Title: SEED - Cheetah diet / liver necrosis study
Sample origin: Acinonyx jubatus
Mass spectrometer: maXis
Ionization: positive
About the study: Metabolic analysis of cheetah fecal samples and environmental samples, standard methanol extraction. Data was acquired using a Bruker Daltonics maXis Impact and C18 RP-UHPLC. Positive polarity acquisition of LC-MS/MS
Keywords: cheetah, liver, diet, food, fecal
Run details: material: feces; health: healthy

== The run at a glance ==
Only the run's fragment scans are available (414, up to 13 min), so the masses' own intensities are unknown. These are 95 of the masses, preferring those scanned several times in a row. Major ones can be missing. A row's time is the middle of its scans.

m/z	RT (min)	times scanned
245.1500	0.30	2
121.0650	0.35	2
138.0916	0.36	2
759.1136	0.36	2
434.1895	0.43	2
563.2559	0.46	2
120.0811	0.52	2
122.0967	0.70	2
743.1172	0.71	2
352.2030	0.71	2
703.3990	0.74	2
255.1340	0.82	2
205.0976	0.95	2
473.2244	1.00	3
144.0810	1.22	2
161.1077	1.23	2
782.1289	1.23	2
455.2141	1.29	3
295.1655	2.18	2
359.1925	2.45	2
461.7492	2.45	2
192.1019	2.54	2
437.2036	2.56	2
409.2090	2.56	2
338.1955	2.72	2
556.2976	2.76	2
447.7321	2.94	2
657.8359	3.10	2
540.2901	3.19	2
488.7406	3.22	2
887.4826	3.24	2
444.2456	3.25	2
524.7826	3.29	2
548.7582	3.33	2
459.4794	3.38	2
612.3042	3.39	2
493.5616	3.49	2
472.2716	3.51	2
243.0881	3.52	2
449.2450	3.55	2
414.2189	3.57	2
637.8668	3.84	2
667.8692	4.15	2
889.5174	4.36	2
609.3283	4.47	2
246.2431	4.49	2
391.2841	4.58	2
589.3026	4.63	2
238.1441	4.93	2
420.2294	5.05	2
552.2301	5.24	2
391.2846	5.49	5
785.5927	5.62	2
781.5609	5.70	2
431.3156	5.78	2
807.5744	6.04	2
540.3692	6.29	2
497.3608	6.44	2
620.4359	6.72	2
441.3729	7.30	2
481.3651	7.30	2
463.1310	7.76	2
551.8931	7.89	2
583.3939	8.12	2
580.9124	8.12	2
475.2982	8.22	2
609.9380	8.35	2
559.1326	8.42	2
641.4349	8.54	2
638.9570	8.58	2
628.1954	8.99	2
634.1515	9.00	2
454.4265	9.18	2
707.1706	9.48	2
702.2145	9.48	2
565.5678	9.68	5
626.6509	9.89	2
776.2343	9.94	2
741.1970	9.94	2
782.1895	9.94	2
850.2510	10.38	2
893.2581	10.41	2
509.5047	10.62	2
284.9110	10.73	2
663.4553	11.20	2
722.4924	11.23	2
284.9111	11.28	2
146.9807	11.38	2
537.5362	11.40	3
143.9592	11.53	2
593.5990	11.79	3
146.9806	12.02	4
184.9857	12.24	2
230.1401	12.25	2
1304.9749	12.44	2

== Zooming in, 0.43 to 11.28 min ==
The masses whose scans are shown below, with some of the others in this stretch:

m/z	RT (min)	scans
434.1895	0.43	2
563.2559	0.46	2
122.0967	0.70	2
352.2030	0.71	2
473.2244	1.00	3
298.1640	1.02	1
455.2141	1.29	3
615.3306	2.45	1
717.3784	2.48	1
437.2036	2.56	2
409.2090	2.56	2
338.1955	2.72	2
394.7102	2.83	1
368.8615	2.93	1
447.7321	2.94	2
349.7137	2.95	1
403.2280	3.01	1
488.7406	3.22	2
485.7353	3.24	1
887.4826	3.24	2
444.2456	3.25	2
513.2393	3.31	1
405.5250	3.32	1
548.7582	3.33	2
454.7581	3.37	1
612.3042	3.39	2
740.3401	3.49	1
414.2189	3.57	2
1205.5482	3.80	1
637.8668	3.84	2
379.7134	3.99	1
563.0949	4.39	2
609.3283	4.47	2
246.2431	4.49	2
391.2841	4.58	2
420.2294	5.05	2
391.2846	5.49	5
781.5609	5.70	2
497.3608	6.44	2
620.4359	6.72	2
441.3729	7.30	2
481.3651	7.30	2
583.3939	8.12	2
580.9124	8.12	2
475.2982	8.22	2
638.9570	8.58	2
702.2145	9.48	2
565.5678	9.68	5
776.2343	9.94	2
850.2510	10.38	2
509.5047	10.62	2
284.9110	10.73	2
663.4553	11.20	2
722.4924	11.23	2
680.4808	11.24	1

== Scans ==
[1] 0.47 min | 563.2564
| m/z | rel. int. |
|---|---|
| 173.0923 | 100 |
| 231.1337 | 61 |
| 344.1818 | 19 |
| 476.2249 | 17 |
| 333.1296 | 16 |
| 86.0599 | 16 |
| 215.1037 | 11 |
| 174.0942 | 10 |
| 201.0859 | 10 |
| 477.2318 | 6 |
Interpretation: Tentative composition C23H39N4O12+. Confidence 0.62. Likely class: Carboxylic acids and derivatives.
Peak assignments:
- 476.2249 C20H34N3O10+ (C3H5NO2 lost)
- 344.1818 C15H26N3O6+
- 333.1296 C13H21N2O8+
- 231.1337 C10H19N2O4+
- 215.1037 C9H15N2O4+
- 173.0923 C7H13N2O3+
- 86.0599 C4H8NO+

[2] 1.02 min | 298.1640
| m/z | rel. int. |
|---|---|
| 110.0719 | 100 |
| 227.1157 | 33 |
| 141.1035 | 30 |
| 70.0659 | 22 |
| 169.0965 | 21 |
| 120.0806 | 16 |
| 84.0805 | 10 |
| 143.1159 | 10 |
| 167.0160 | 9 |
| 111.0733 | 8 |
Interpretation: Fragments with one fitting formula: 120.0806 C8H10N+, 84.0805 C5H10N+, 70.0659 C4H8N+. Commonly read as 120.0806 (phenylalanine immonium), 70.0659 (proline immonium), though other structures fit. No confident formula. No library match.

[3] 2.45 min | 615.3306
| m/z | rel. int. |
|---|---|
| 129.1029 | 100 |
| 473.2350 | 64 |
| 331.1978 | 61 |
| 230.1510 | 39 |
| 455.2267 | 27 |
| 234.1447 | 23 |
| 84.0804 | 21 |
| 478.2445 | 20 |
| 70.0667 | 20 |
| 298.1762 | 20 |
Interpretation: Fragments with one fitting formula: 129.1029 C6H13N2O+, 84.0804 C5H10N+. Commonly read as 84.0804 (lysine or pipecolate immonium), though other structures fit. No confident formula. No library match.

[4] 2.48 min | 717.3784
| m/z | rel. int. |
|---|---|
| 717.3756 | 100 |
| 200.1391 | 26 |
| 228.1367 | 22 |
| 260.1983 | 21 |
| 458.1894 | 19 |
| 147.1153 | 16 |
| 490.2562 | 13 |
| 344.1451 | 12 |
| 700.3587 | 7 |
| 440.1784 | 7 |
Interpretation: C30H53N8O12+; most likely C30H52N8O12 as [M+H]+. No structure assigned. Confidence 0.86.
Peak assignments:
- 717.3756 C30H53N8O12+ (precursor)
- 490.2562 C25H36N3O7+
- 458.1894 C18H28N5O9+
- 260.1983 C12H26N3O3+
- 200.1391 C9H18N3O2+

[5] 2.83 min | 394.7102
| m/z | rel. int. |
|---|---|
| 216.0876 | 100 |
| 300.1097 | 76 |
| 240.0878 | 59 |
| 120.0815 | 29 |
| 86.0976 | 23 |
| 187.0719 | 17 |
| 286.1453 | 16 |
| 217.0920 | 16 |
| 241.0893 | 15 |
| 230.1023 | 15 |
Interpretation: Fragments with one fitting formula: 120.0815 C8H10N+. Commonly read as 120.0815 (phenylalanine immonium), though other structures fit. No confident formula. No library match.

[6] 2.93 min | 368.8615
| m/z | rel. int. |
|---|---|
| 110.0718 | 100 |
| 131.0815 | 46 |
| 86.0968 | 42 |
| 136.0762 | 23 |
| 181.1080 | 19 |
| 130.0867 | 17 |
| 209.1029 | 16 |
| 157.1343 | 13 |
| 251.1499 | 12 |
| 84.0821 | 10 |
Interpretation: Fragments with one fitting formula: 157.1343 C8H17N2O+, 136.0762 C8H10NO+, 131.0815 C5H11N2O2+, 130.0867 C6H12NO2+, 110.0718 C5H8N3+, 86.0968 C5H12N+. Commonly read as 136.0762 (tyrosine immonium), 110.0718 (histidine immonium), 86.0968 (leucine or isoleucine immonium), though other structures fit. No confident formula. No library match.

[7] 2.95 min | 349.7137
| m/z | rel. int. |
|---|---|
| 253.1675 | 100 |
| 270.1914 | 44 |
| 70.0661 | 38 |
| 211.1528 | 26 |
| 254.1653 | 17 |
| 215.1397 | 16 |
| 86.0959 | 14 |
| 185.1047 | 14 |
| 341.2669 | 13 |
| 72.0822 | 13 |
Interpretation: No confident formula. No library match.

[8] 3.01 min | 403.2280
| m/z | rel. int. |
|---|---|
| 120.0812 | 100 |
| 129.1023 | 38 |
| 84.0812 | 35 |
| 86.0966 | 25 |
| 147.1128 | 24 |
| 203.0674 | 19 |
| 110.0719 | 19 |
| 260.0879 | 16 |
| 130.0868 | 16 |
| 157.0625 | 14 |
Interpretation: Fragments with one fitting formula: 147.1128 C6H15N2O2+, 130.0868 C6H12NO2+, 129.1023 C6H13N2O+, 120.0812 C8H10N+, 86.0966 C5H12N+, 84.0812 C5H10N+. Commonly read as 120.0812 (phenylalanine immonium), 86.0966 (leucine or isoleucine immonium), 84.0812 (lysine or pipecolate immonium), though other structures fit. No confident formula. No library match.

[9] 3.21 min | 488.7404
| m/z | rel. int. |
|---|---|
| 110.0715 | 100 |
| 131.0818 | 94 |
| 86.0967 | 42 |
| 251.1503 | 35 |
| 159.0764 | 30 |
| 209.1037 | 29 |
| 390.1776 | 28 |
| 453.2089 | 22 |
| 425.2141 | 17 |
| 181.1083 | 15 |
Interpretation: Fragments with one fitting formula: 159.0764 C6H11N2O3+, 131.0818 C5H11N2O2+, 110.0715 C5H8N3+, 86.0967 C5H12N+. Commonly read as 110.0715 (histidine immonium), 86.0967 (leucine or isoleucine immonium), though other structures fit. No confident formula. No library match.

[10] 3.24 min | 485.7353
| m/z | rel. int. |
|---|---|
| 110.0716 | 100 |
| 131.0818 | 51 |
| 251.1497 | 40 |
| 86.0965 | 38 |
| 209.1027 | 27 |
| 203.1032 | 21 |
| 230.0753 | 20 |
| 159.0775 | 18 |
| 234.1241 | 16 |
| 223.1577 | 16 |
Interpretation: Fragments with one fitting formula: 131.0818 C5H11N2O2+, 110.0716 C5H8N3+, 86.0965 C5H12N+. Commonly read as 110.0716 (histidine immonium), 86.0965 (leucine or isoleucine immonium), though other structures fit. No confident formula. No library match.

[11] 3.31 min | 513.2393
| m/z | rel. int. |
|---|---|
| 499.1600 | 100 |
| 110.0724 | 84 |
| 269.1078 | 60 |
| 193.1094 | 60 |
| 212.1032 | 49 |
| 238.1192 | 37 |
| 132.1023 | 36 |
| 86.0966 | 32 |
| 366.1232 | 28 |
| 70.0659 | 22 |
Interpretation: Fragments with one fitting formula: 132.1023 C6H14NO2+, 86.0966 C5H12N+, 70.0659 C4H8N+. Commonly read as 86.0966 (leucine or isoleucine immonium), 70.0659 (proline immonium), though other structures fit. No confident formula. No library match.

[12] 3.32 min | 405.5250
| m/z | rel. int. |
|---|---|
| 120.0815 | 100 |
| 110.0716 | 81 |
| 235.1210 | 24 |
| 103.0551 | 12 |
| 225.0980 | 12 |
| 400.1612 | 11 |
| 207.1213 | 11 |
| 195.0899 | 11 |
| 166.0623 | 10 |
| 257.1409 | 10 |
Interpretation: Fragments with one fitting formula: 120.0815 C8H10N+, 110.0716 C5H8N3+, 103.0551 C8H7+. Commonly read as 120.0815 (phenylalanine immonium), 110.0716 (histidine immonium), though other structures fit. No confident formula. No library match.

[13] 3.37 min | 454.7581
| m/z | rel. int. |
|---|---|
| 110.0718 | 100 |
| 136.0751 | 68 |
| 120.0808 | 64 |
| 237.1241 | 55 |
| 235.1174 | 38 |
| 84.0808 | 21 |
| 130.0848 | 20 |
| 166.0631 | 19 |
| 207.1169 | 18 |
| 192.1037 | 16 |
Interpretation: Fragments with one fitting formula: 120.0808 C8H10N+, 110.0718 C5H8N3+, 84.0808 C5H10N+. Commonly read as 120.0808 (phenylalanine immonium), 110.0718 (histidine immonium), 84.0808 (lysine or pipecolate immonium), though other structures fit. No confident formula. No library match.

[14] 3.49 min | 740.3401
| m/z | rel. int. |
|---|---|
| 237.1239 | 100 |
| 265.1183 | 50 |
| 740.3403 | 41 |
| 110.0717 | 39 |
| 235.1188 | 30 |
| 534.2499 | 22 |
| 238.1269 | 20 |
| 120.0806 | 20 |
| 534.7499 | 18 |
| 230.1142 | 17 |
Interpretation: Fragments with one fitting formula: 120.0806 C8H10N+, 110.0717 C5H8N3+. Commonly read as 120.0806 (phenylalanine immonium), 110.0717 (histidine immonium), though other structures fit. No confident formula. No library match.

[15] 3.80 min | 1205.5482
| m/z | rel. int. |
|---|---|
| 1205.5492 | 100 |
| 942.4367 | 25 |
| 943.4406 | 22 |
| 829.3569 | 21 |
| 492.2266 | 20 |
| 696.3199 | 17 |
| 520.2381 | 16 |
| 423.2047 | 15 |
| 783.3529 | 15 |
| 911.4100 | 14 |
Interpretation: No confident formula. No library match.

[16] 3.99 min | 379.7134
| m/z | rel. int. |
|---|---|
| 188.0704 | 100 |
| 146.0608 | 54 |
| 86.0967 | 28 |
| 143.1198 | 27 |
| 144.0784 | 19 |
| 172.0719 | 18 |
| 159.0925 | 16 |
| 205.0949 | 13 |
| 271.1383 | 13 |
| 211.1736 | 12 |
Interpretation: Fragments with one fitting formula: 172.0719 C6H10N3O3+, 159.0925 C10H11N2+, 86.0967 C5H12N+. Commonly read as 159.0925 (tryptophan immonium), 86.0967 (leucine or isoleucine immonium), though other structures fit. No confident formula. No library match.

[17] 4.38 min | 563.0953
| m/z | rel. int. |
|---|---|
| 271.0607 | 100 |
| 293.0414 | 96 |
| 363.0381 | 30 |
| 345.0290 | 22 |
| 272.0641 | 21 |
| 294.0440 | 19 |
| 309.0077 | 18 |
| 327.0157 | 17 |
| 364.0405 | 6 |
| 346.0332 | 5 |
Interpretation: The ion is C30H20NaO10+.

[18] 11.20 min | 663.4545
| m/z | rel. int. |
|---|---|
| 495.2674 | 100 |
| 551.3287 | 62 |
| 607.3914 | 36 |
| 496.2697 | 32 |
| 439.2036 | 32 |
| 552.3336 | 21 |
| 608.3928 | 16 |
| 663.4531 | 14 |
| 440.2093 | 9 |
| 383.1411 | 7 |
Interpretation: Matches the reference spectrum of Tris(2,4-di-tert-butylphenyl)phosphate. Formula C42H63O4P, ion [M+H]+, structure CC(C)(C)c1ccc(OP(=O)(Oc2ccc(C(C)(C)C)cc2C(C)(C)C)Oc2ccc(C(C)(C)C)cc2C(C)(C)C)c(C(C)(C)C)c1. (Organic acids and derivatives > Organic phosphoric acids and derivatives).
Peak assignments:
- 663.4531 C42H64O4P+ (precursor)
- 607.3914 C38H56O4P+ (C4H8 lost)
- 551.3287 C34H48O4P+ (C8H16 lost)
- 495.2674 C30H40O4P+ (C12H24 lost)
- 439.2036 C26H32O4P+
- 383.1411 C22H24O4P+

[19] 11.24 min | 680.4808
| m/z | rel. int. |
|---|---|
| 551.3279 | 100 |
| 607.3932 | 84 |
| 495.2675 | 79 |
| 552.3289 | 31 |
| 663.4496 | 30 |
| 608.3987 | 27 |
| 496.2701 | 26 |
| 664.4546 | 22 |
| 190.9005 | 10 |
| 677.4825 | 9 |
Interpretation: Appears at about the same time as scan 18, and together they fit one molecule, C42H63O4P, as [M+H]+ there and [M+NH4]+ here. Likely Tris(2,4-di-tert-butylphenyl)phosphate, CC(C)(C)c1ccc(OP(=O)(Oc2ccc(C(C)(C)C)cc2C(C)(C)C)Oc2ccc(C(C)(C)C)cc2C(C)(C)C)c(C(C)(C)C)c1 (C42H63O4P, [M+NH4]+). Confidence 0.80. Likely class: Organic phosphoric acids and derivatives.
Possible structures for C42H63O4P [M+NH4]+ (probability):
- Tris(2,4-di-tert-butylphenyl)phosphate, CC(C)(C)c1ccc(OP(=O)(Oc2ccc(C(C)(C)C)cc2C(C)(C)C)Oc2ccc(C(C)(C)C)cc2C(C)(C)C)c(C(C)(C)C)c1: 0.80
- none of these: 0.20
Peak assignments:
- 607.3932 C38H56O4P+ (C4H11N lost)
- 551.3279 C34H48O4P+ (C8H19N lost)
- 495.2675 C30H40O4P+ (C12H27N lost)

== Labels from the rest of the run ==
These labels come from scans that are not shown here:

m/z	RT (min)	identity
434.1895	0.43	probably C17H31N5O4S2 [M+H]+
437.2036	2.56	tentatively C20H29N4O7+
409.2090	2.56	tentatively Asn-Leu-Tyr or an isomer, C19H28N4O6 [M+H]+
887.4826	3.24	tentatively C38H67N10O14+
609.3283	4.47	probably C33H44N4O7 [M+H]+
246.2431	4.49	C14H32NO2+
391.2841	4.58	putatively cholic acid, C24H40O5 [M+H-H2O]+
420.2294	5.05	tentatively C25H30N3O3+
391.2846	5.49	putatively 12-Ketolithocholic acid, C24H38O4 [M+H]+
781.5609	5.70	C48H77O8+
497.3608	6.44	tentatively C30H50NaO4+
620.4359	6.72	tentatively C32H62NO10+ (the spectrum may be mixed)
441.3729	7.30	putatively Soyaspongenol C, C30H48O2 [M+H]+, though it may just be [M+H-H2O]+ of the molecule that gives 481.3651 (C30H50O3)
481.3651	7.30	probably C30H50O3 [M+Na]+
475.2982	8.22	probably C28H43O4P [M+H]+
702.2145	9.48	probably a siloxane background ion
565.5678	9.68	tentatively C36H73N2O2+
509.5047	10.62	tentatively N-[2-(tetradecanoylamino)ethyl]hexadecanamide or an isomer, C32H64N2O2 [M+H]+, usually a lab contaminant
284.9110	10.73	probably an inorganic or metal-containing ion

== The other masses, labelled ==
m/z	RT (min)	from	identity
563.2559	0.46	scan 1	tentatively C23H39N4O12+
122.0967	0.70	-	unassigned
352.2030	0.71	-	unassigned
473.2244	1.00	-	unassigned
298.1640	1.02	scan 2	unassigned
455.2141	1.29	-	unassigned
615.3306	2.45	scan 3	unassigned
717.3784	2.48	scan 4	probably C30H52N8O12 [M+H]+
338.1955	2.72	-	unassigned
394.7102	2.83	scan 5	unassigned
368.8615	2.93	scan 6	unassigned
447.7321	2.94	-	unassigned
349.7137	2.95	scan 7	unassigned
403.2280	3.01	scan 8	unassigned
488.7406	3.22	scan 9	unassigned
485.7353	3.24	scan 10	unassigned
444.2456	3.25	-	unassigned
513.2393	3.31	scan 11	unassigned
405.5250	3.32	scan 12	unassigned
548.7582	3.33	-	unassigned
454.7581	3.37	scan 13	unassigned
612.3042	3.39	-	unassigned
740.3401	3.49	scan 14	unassigned
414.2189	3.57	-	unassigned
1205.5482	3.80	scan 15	unassigned
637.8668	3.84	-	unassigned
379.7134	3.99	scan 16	unassigned
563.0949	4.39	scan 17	probably C30H20NaO10+
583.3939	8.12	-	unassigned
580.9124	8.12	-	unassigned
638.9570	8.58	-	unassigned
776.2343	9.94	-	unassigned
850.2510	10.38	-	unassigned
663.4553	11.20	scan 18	putatively Tris(2,4-di-tert-butylphenyl)phosphate, C42H63O4P [M+H]+, usually a lab contaminant
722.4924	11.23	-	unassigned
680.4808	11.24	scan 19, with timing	probably [M+NH4]+ of the molecule that gives 663.4553 (putatively Tris(2,4-di-tert-butylphenyl)phosphate), usually a lab contaminant

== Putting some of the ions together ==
- At 11.20 min, 2 masses probably come from one molecule, putatively Tris(2,4-di-tert-butylphenyl)phosphate (C42H63O4P), usually a lab contaminant: 663.4553 [M+H]+ and 680.4808 [M+NH4]+.